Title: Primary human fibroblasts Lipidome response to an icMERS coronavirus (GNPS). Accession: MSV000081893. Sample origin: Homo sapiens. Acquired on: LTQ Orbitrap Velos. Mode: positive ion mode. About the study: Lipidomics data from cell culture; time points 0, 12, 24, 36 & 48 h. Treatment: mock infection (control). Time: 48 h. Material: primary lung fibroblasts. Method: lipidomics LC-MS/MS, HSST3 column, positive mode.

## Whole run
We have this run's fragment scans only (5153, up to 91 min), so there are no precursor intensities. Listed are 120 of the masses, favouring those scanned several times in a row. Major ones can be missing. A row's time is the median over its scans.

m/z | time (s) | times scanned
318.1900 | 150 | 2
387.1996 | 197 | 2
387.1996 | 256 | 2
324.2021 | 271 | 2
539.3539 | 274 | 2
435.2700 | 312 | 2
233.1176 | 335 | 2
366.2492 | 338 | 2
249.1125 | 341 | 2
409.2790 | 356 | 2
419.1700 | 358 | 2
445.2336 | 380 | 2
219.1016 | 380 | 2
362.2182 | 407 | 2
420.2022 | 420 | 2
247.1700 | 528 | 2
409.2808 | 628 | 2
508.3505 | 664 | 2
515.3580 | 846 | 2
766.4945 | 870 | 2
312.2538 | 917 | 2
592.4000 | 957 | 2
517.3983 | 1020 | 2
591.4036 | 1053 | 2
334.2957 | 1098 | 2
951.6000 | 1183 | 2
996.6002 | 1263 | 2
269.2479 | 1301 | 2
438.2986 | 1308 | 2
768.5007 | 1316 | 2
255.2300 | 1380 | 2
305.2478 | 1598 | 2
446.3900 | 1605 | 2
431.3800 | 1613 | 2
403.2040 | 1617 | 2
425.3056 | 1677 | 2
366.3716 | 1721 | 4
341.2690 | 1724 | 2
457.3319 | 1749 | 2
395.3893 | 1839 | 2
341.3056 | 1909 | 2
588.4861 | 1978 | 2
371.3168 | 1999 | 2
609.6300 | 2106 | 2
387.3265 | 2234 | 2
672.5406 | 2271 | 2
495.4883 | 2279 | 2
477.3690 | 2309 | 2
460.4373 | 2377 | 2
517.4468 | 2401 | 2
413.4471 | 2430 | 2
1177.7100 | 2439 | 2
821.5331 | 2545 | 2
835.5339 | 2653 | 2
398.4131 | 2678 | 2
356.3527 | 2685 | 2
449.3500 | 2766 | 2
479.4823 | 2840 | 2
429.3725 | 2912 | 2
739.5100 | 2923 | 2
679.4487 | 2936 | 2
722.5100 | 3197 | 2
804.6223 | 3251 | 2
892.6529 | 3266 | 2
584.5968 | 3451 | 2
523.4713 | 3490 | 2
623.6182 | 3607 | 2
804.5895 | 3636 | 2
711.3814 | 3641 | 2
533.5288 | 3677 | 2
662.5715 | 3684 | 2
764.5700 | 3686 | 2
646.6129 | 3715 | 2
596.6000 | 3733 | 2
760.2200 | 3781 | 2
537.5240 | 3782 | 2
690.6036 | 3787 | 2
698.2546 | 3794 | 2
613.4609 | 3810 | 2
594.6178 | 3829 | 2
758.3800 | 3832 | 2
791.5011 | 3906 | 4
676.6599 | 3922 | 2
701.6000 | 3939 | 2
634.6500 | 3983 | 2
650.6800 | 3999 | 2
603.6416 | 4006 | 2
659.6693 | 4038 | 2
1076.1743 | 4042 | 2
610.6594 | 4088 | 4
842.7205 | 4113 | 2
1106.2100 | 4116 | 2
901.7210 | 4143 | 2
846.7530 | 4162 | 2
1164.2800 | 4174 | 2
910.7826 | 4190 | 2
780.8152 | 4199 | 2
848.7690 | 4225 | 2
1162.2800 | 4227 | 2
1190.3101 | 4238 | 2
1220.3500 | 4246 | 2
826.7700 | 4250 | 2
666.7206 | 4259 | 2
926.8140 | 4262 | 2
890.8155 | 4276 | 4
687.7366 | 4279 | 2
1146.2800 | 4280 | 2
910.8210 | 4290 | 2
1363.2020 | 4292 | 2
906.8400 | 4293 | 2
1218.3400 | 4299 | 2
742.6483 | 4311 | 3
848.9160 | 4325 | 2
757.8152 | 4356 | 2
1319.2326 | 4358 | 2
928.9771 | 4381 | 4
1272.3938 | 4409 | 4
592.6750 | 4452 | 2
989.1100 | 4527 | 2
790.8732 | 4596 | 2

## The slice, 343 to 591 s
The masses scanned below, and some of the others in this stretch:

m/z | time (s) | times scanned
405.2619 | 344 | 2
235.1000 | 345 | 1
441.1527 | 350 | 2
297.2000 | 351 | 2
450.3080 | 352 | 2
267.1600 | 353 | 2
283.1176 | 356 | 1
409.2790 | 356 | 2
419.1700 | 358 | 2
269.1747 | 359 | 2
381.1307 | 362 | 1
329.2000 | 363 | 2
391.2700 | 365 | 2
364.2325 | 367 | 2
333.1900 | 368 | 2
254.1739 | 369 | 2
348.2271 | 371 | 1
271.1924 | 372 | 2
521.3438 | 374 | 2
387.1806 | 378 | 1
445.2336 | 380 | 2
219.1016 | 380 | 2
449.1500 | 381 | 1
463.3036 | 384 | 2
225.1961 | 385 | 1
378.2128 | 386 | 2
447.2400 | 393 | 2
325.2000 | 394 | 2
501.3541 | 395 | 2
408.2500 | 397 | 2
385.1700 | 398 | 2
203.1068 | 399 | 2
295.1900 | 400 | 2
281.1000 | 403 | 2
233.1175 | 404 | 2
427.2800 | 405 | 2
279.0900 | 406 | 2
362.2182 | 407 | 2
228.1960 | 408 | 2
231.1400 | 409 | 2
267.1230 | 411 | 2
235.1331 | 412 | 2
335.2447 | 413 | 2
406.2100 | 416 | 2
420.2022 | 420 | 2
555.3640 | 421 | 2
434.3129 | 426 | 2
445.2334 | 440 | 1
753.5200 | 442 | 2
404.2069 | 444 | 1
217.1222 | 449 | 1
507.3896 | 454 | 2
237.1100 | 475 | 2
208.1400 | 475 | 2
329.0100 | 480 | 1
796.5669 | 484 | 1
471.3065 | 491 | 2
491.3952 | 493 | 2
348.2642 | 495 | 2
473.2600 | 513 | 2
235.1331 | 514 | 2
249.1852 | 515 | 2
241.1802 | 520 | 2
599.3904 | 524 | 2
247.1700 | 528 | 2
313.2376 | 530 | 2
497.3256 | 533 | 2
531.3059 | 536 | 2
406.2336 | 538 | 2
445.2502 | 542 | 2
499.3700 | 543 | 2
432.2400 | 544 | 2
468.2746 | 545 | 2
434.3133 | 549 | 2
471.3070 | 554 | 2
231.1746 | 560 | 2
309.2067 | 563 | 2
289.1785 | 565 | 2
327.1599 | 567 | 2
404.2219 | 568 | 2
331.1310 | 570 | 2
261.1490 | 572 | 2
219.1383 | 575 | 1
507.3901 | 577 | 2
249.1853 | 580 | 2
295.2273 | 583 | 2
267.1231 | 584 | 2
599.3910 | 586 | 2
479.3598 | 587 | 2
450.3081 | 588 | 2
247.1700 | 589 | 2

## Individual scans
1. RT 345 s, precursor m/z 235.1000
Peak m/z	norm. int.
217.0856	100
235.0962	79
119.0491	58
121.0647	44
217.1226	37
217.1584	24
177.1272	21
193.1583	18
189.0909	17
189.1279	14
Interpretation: No formula scored well. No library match.

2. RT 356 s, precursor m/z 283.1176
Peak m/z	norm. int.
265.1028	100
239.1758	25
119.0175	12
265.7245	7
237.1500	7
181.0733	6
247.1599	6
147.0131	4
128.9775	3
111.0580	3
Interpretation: Ion formula probably C14H19O6+. This scan alone may not settle the call.

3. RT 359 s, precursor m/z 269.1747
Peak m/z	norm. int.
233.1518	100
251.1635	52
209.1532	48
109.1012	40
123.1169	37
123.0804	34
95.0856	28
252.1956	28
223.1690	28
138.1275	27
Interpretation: Ion formula C15H25O4+; adduct and structure open.
Assigned peaks:
- 95.0856 C7H11+
- 109.1012 C8H13+
- 123.0804 C8H11O+
- 123.1169 C9H15+
- 209.1532 C13H21O2+ (C2H4O2 lost)
- 223.1690 C14H23O2+ (CH2O2 lost)
- 233.1518 C15H21O2+ (2 H2O lost)
- 251.1635 C15H23O3+ (H2O lost)

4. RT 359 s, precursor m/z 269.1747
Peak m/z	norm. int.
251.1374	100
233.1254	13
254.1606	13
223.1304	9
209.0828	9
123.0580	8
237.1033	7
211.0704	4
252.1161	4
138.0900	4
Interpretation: Ion formula C15H25O4+; adduct and structure open. This scan alone may not settle the call. Some main peaks are unassigned, so the spectrum may be mixed.

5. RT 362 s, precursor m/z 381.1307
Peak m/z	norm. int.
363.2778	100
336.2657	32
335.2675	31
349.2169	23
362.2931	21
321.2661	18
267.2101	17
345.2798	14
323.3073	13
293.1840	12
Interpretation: Ion formula probably C20H22NaO6+. Some main peaks are unassigned, so the spectrum may be mixed.

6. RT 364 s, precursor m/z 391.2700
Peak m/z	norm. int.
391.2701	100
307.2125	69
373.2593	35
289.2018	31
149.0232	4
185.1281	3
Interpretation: Likely formula C21H34N4O3 ([M+H]+, ion C21H35N4O3+).
Chance of each structure for C21H34N4O3 [M+H]+:
- CCCCC(=O)Nc1cc(NC(=O)CCCC)c(NC(=O)CCCC)cc1N (in silico), p=13%
- CC(C)(C)C(=O)Nc1cc(NC(=O)C(C)(C)C)c(NC(=O)C(C)(C)C)cc1N (in silico), p=5%
- something else, p=82%
Assigned peaks:
- 149.0232 C8H5O3+
- 289.2018 C16H25N4O+
- 307.2125 C16H27N4O2+ (C5H8O lost)
- 373.2593 C21H33N4O2+ (H2O lost)
- 391.2701 precursor

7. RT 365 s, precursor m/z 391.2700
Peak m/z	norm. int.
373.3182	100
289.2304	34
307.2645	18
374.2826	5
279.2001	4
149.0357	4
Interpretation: Ion formula C21H35N4O3+; adduct and structure open. This scan alone may not settle the call. Some main peaks are unassigned, so the spectrum may be mixed.

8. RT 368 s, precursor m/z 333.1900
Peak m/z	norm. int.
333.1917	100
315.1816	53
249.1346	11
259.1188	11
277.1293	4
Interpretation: Likely formula C17H24N4O3 ([M+H]+, ion C17H25N4O3+).
Chance of each structure for C17H24N4O3 [M+H]+:
- CN(C)c1cc2c(cc1NC(=O)C(C)(C)C)n(C)c(=O)c(=O)n2C, p=13%
- CC(C)c1cnc2c(c1NC(=O)C(C)(C)C)c(=O)n(C)c(=O)n2C, p=7%
- CCCc1cnc2c(c1NC(=O)C(C)(C)C)c(=O)n(C)c(=O)n2C, p=5%
- something else, p=75%
Assigned peaks:
- 249.1346 C12H17N4O2+ (C5H8O lost)
- 259.1188 C13H15N4O2+ (C4H10O lost)
- 277.1293 C13H17N4O3+ (C4H8 lost)
- 315.1816 C17H23N4O2+ (H2O lost)
- 333.1917 precursor

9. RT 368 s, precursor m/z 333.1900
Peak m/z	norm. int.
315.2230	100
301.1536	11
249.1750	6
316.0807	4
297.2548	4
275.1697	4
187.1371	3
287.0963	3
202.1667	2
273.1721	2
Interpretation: Ion formula C17H25N4O3+; adduct and structure open. This scan alone may not settle the call. Some main peaks are unassigned, so the spectrum may be mixed.

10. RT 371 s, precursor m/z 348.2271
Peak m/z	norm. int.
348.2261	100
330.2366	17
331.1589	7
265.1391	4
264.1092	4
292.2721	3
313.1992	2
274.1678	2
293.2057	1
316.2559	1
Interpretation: Ion formula probably C19H30N3O3+. This scan alone may not settle the call.

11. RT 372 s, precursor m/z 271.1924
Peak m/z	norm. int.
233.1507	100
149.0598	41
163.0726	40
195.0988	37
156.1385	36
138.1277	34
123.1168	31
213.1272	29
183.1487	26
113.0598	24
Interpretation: Ion formula probably C15H27O4+. The call may need more than this one scan.

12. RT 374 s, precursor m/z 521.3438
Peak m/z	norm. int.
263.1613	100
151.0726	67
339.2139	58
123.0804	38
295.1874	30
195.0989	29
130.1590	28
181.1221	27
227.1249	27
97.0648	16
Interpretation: By mass alone: 130.1590 C8H20N+. No formula scored well. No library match.

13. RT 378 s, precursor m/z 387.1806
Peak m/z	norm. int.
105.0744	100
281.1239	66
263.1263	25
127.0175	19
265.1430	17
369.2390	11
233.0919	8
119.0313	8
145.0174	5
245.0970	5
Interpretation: Ion formula probably C22H27O6+. This scan alone may not settle the call.

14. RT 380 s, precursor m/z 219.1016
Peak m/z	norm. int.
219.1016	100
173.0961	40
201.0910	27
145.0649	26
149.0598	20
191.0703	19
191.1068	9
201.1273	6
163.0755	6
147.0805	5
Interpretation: Ion formula C13H15O3+; adduct and structure open.
Assigned peaks:
- 145.0649 C10H9O+ (C3H6O2 lost)
- 147.0805 C10H11O+ (C3H4O2 lost)
- 149.0598 C9H9O2+ (C4H6O lost)
- 163.0755 C10H11O2+ (C3H4O lost)
- 173.0961 C12H13O+ (CH2O2 lost)
- 191.0703 C11H11O3+ (C2H4 lost)
- 191.1068 C12H15O2+ (CO lost)
- 201.0910 C13H13O2+ (H2O lost)
- 219.1016 precursor

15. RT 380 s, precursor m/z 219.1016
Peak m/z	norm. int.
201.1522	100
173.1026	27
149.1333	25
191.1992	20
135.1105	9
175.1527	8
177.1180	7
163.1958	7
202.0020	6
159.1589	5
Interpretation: Ion formula C13H15O3+; adduct and structure open. This scan alone may not settle the call. Some main peaks are unassigned, so the spectrum may be mixed.

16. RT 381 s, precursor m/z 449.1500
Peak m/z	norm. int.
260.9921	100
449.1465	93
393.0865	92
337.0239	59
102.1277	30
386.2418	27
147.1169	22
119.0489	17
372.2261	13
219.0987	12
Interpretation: Precursor loses C4H8 to 393.0865. By mass alone: 147.1169 C11H15+, 102.1277 C6H16N+. No formula scored well. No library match.

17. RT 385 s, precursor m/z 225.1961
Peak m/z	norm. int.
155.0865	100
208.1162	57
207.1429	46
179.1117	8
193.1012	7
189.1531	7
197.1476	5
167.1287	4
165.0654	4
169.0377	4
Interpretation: Ion formula C13H25N2O+; adduct and structure open. This scan alone may not settle the call. Some main peaks are unassigned, so the spectrum may be mixed.

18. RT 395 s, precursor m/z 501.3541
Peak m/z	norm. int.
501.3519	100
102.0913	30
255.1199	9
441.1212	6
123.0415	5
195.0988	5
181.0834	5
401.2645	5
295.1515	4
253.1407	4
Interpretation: No formula scored well. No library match.

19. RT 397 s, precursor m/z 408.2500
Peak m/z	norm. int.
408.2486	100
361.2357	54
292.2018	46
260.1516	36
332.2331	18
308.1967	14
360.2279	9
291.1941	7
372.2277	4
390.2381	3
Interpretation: Formula candidates: C19H39NO6P+ 0.64; C21H34N3O5+ 0.16. Top candidate: [M+H]+ of C19H38NO6P. If C19H39NO6P+: assigned ions: 390.2381 C19H37NO5P+, 372.2277 C19H35NO4P+, 360.2279 C18H35NO4P+, 332.2331 C17H35NO3P+, 308.1967 C14H31NO4P+, 292.2018 C14H31NO3P+, 291.1941 C18H27O3+. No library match.

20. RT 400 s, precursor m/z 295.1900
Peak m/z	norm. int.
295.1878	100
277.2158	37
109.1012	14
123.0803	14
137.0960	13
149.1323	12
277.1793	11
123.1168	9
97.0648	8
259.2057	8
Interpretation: Ion formula C17H27O4+; adduct and structure open.
Assigned peaks:
- 97.0648 C6H9O+
- 109.1012 C8H13+
- 123.0803 C8H11O+
- 123.1168 C9H15+
- 137.0960 C9H13O+
- 149.1323 C11H17+
- 277.1793 C17H25O3+ (H2O lost)
- 295.1878 precursor

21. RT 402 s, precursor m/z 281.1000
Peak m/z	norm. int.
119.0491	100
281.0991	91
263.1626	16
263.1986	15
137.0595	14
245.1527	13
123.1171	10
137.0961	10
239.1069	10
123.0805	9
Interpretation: Ion formula probably C14H17O6+. This scan alone may not settle the call.
Assigned peaks:
- 119.0491 C8H7O+
- 123.0805 C8H11O+
- 137.0595 C8H9O2+
- 137.0961 C9H13O+
- 281.0991 precursor

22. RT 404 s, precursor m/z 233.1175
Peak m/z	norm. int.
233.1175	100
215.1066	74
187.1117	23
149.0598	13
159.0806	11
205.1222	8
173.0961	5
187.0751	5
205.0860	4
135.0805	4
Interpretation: Ion formula C14H17O3+; adduct and structure open.
Assigned peaks:
- 135.0805 C9H11O+ (C5H6O2 lost)
- 149.0598 C9H9O2+ (C5H8O lost)
- 159.0806 C11H11O+ (C3H6O2 lost)
- 173.0961 C12H13O+ (C2H4O2 lost)
- 187.0751 C12H11O2+ (C2H6O lost)
- 187.1117 C13H15O+ (CH2O2 lost)
- 205.0860 C12H13O3+ (C2H4 lost)
- 205.1222 C13H17O2+ (CO lost)
- 215.1066 C14H15O2+ (H2O lost)
- 233.1175 precursor

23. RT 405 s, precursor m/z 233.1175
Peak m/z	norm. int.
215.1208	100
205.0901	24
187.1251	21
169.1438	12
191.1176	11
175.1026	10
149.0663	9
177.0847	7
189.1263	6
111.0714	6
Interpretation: Ion formula C14H17O3+; adduct and structure open. This scan alone may not settle the call. Some main peaks are unassigned, so the spectrum may be mixed.

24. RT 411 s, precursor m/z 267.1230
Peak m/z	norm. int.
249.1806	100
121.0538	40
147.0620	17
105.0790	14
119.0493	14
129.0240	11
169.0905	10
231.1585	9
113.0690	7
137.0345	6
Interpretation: Ion formula probably C14H19O5+. This scan alone may not settle the call. Some main peaks are unassigned, so the spectrum may be mixed.

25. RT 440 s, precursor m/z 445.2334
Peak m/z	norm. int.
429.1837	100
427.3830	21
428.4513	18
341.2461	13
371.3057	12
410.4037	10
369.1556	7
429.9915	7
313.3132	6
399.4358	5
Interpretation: Ion formula C24H33N2O6+; adduct and structure open. This ion alone may not settle the call. Some main peaks are unassigned, so the spectrum may be mixed.

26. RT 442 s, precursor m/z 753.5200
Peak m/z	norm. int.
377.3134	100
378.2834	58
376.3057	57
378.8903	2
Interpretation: Formula candidates: C41H74N2O8P+ 0.20; C41H73N2O10+ 0.10. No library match.

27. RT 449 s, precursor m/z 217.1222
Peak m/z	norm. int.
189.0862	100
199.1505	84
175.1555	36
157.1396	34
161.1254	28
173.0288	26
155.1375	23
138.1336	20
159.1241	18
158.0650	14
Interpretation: Ion formula C14H17O2+; adduct and structure open. This scan alone may not settle the call. Some main peaks are unassigned, so the spectrum may be mixed.

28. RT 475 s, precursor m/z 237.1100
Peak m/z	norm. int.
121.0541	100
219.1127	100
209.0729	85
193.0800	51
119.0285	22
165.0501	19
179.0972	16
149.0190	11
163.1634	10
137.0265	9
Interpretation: Ion formula C13H17O4+; adduct and structure open. This scan alone may not settle the call. Some main peaks are unassigned, so the spectrum may be mixed.

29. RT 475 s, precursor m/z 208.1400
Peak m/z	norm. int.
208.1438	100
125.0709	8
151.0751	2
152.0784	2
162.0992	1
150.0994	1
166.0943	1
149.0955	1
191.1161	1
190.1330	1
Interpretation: Precursor loses C3H6 to 166.0943, C2H6O to 162.0992, C4H8 to 152.0784. No formula scored well. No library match.

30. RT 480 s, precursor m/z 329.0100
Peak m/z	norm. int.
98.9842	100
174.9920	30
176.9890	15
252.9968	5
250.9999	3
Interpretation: Formula candidates: C11H10ClN4O4S+ 0.17. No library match.

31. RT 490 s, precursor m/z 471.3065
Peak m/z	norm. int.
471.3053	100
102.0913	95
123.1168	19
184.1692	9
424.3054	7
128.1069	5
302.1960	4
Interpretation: Likely formula C24H42N2O7 ([M+H]+, ion C24H43N2O7+).
Assigned peaks:
- 102.0913 C5H12NO+
- 123.1168 C9H15+
- 128.1069 C7H14NO+
- 184.1692 C11H22NO+
- 302.1960 C15H28NO5+
- 471.3053 precursor

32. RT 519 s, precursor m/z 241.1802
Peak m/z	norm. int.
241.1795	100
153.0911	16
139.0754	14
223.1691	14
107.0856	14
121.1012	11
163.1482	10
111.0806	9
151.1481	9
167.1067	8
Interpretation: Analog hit: 12-Hydroxy lauric acid | O=C(O)CCCCCCCCCCCO | [M+H-H2O]+ | delta +42.0106 | +C2H2O. (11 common, 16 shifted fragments) Ion formula C14H25O3+. The link is tentative.
Assigned peaks:
- 107.0856 C8H11+
- 111.0806 C7H11O+
- 121.1012 C9H13+
- 139.0754 C8H11O2+
- 153.0911 C9H13O2+ (C5H12O lost)
- 163.1482 C12H19+ (C2H6O3 lost)
- 167.1067 C10H15O2+ (C4H10O lost)
- 223.1691 C14H23O2+ (H2O lost)
- 241.1795 precursor

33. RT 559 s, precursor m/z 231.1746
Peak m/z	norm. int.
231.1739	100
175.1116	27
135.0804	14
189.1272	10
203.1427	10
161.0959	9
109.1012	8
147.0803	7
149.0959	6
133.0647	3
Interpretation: Ion formula C16H23O+; adduct and structure open.
Assigned peaks:
- 109.1012 C8H13+
- 133.0647 C9H9O+ (C7H14 lost)
- 135.0804 C9H11O+ (C7H12 lost)
- 147.0803 C10H11O+ (C6H12 lost)
- 149.0959 C10H13O+ (C6H10 lost)
- 161.0959 C11H13O+ (C5H10 lost)
- 175.1116 C12H15O+ (C4H8 lost)
- 189.1272 C13H17O+ (C3H6 lost)
- 203.1427 C14H19O+ (C2H4 lost)
- 231.1739 precursor

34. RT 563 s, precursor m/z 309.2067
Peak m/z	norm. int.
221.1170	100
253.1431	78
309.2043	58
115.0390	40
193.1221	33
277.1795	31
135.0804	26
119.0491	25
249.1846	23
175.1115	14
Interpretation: Ion formula C18H29O4+; adduct and structure open.
Assigned peaks:
- 115.0390 C5H7O3+
- 119.0491 C8H7O+
- 135.0804 C9H11O+
- 175.1115 C12H15O+
- 193.1221 C12H17O2+
- 221.1170 C13H17O3+ (C5H12O lost)
- 249.1846 C16H25O2+ (C2H4O2 lost)
- 253.1431 C14H21O4+ (C4H8 lost)
- 277.1795 C17H25O3+ (CH4O lost)
- 309.2043 precursor

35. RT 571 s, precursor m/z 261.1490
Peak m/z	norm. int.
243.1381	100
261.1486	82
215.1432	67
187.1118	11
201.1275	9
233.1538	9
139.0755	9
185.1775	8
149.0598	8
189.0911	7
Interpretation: Likely formula C16H20O3 ([M+H]+, ion C16H21O3+).
Assigned peaks:
- 139.0755 C8H11O2+
- 149.0598 C9H9O2+
- 187.1118 C13H15O+ (C3H6O2 lost)
- 189.0911 C12H13O2+ (C4H8O lost)
- 201.1275 C14H17O+ (C2H4O2 lost)
- 215.1432 C15H19O+ (CH2O2 lost)
- 233.1538 C15H21O2+ (CO lost)
- 243.1381 C16H19O2+ (H2O lost)
- 261.1486 precursor

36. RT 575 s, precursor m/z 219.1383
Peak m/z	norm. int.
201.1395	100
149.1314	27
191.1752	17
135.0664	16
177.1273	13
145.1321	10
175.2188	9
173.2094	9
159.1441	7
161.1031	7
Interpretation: Ion formula probably C14H19O2+. This scan alone may not settle the call. Some main peaks are unassigned, so the spectrum may be mixed.

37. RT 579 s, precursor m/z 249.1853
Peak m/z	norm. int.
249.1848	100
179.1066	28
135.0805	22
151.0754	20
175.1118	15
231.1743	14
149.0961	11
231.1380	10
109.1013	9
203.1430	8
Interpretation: Ion formula C16H25O2+; adduct and structure open.
Assigned peaks:
- 109.1013 C8H13+
- 135.0805 C9H11O+
- 149.0961 C10H13O+
- 151.0754 C9H11O2+ (C7H14 lost)
- 175.1118 C12H15O+ (C4H10O lost)
- 179.1066 C11H15O2+ (C5H10 lost)
- 203.1430 C14H19O+ (C2H6O lost)
- 231.1743 C16H23O+ (H2O lost)
- 249.1848 precursor

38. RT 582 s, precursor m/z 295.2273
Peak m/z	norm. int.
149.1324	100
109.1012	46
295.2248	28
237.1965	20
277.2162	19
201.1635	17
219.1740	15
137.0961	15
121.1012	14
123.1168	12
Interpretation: Ion formula C18H31O3+; adduct and structure open.
Assigned peaks:
- 109.1012 C8H13+
- 121.1012 C9H13+
- 123.1168 C9H15+
- 137.0961 C9H13O+
- 149.1324 C11H17+
- 201.1635 C15H21+
- 219.1740 C15H23O+ (C3H8O2 lost)
- 277.2162 C18H29O2+ (H2O lost)
- 295.2248 precursor

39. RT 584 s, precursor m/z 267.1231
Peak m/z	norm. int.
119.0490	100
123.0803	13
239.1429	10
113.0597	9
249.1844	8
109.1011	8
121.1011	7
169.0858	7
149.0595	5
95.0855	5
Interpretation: Likely formula C14H18O5 ([M+H]+, ion C14H19O5+).
Assigned peaks:
- 95.0855 C7H11+
- 109.1011 C8H13+
- 113.0597 C6H9O2+
- 119.0490 C8H7O+
- 121.1011 C9H13+
- 123.0803 C8H11O+
- 149.0595 C9H9O2+
- 169.0858 C9H13O3+ (C5H6O2 lost)

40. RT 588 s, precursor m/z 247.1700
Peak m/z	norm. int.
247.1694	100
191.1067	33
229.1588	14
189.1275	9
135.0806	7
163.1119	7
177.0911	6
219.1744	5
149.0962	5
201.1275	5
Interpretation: Likely formula C16H22O2 ([M+H]+, ion C16H23O2+).
Assigned peaks:
- 135.0806 C9H11O+
- 149.0962 C10H13O+ (C6H10O lost)
- 163.1119 C11H15O+ (C5H8O lost)
- 177.0911 C11H13O2+ (C5H10 lost)
- 189.1275 C13H17O+ (C3H6O lost)
- 191.1067 C12H15O2+ (C4H8 lost)
- 201.1275 C14H17O+ (C2H6O lost)
- 219.1744 C15H23O+ (CO lost)
- 229.1588 C16H21O+ (H2O lost)
- 247.1694 precursor

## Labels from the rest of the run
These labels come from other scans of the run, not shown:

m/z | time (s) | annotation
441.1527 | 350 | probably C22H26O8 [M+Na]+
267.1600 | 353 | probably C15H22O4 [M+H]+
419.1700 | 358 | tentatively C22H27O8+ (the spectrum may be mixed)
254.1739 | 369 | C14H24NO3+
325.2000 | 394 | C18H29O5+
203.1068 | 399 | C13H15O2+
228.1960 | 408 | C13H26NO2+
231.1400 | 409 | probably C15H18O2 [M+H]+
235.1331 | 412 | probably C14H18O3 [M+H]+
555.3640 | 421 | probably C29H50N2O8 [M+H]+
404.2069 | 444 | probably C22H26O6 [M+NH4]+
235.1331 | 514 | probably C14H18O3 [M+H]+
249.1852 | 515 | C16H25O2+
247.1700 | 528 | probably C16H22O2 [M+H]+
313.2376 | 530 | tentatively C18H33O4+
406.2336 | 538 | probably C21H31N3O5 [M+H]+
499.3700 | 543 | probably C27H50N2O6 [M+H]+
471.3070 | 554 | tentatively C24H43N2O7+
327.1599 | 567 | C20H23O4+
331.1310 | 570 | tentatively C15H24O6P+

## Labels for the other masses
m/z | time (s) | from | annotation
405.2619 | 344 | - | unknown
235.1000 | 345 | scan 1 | unknown
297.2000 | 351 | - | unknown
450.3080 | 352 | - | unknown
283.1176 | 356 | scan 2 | tentatively C14H19O6+
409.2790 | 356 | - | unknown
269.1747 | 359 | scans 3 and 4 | C15H25O4+
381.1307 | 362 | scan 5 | tentatively C20H22NaO6+ (the spectrum may be mixed)
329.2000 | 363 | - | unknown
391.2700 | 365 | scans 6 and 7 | probably C21H34N4O3 [M+H]+
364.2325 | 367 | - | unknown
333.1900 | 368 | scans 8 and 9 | probably C17H24N4O3 [M+H]+
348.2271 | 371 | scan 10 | tentatively C19H30N3O3+
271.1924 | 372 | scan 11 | tentatively C15H27O4+
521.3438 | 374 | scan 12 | unknown
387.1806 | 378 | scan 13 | tentatively C22H27O6+
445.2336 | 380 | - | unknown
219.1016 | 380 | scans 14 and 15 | C13H15O3+
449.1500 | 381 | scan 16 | unknown
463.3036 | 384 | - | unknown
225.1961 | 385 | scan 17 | probably C13H25N2O+ (the spectrum may be mixed)
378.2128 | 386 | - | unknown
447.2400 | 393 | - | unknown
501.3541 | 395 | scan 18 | unknown
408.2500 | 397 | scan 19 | unknown
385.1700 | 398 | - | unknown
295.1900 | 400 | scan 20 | C17H27O4+
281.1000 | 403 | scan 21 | tentatively C14H17O6+
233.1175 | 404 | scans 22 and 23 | C14H17O3+
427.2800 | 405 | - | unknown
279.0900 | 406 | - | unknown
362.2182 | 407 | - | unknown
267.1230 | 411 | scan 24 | tentatively C14H19O5+ (the spectrum may be mixed)
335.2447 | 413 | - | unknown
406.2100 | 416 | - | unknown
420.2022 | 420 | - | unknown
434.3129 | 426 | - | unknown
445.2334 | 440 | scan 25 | probably C24H33N2O6+ (the spectrum may be mixed)
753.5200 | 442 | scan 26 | unknown
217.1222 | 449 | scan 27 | probably C14H17O2+ (the spectrum may be mixed)
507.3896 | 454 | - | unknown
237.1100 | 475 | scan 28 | probably C13H17O4+ (the spectrum may be mixed)
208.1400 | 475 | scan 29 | unknown
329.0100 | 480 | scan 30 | unknown
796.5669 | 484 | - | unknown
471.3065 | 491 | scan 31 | probably C24H42N2O7 [M+H]+
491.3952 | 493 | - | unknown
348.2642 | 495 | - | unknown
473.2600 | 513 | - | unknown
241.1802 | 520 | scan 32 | C14H25O3+
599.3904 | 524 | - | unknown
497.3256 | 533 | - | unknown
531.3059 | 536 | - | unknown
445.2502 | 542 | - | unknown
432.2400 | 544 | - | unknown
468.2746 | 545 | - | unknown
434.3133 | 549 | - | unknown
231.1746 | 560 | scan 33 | C16H23O+
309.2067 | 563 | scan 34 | C18H29O4+
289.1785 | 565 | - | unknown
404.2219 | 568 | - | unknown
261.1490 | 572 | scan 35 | probably C16H20O3 [M+H]+
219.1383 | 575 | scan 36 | tentatively C14H19O2+ (the spectrum may be mixed)
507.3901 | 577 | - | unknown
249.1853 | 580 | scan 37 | C16H25O2+
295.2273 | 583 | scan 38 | C18H31O3+
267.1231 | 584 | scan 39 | probably C14H18O5 [M+H]+
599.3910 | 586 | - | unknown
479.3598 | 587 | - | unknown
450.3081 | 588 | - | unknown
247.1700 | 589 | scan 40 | probably C16H22O2 [M+H]+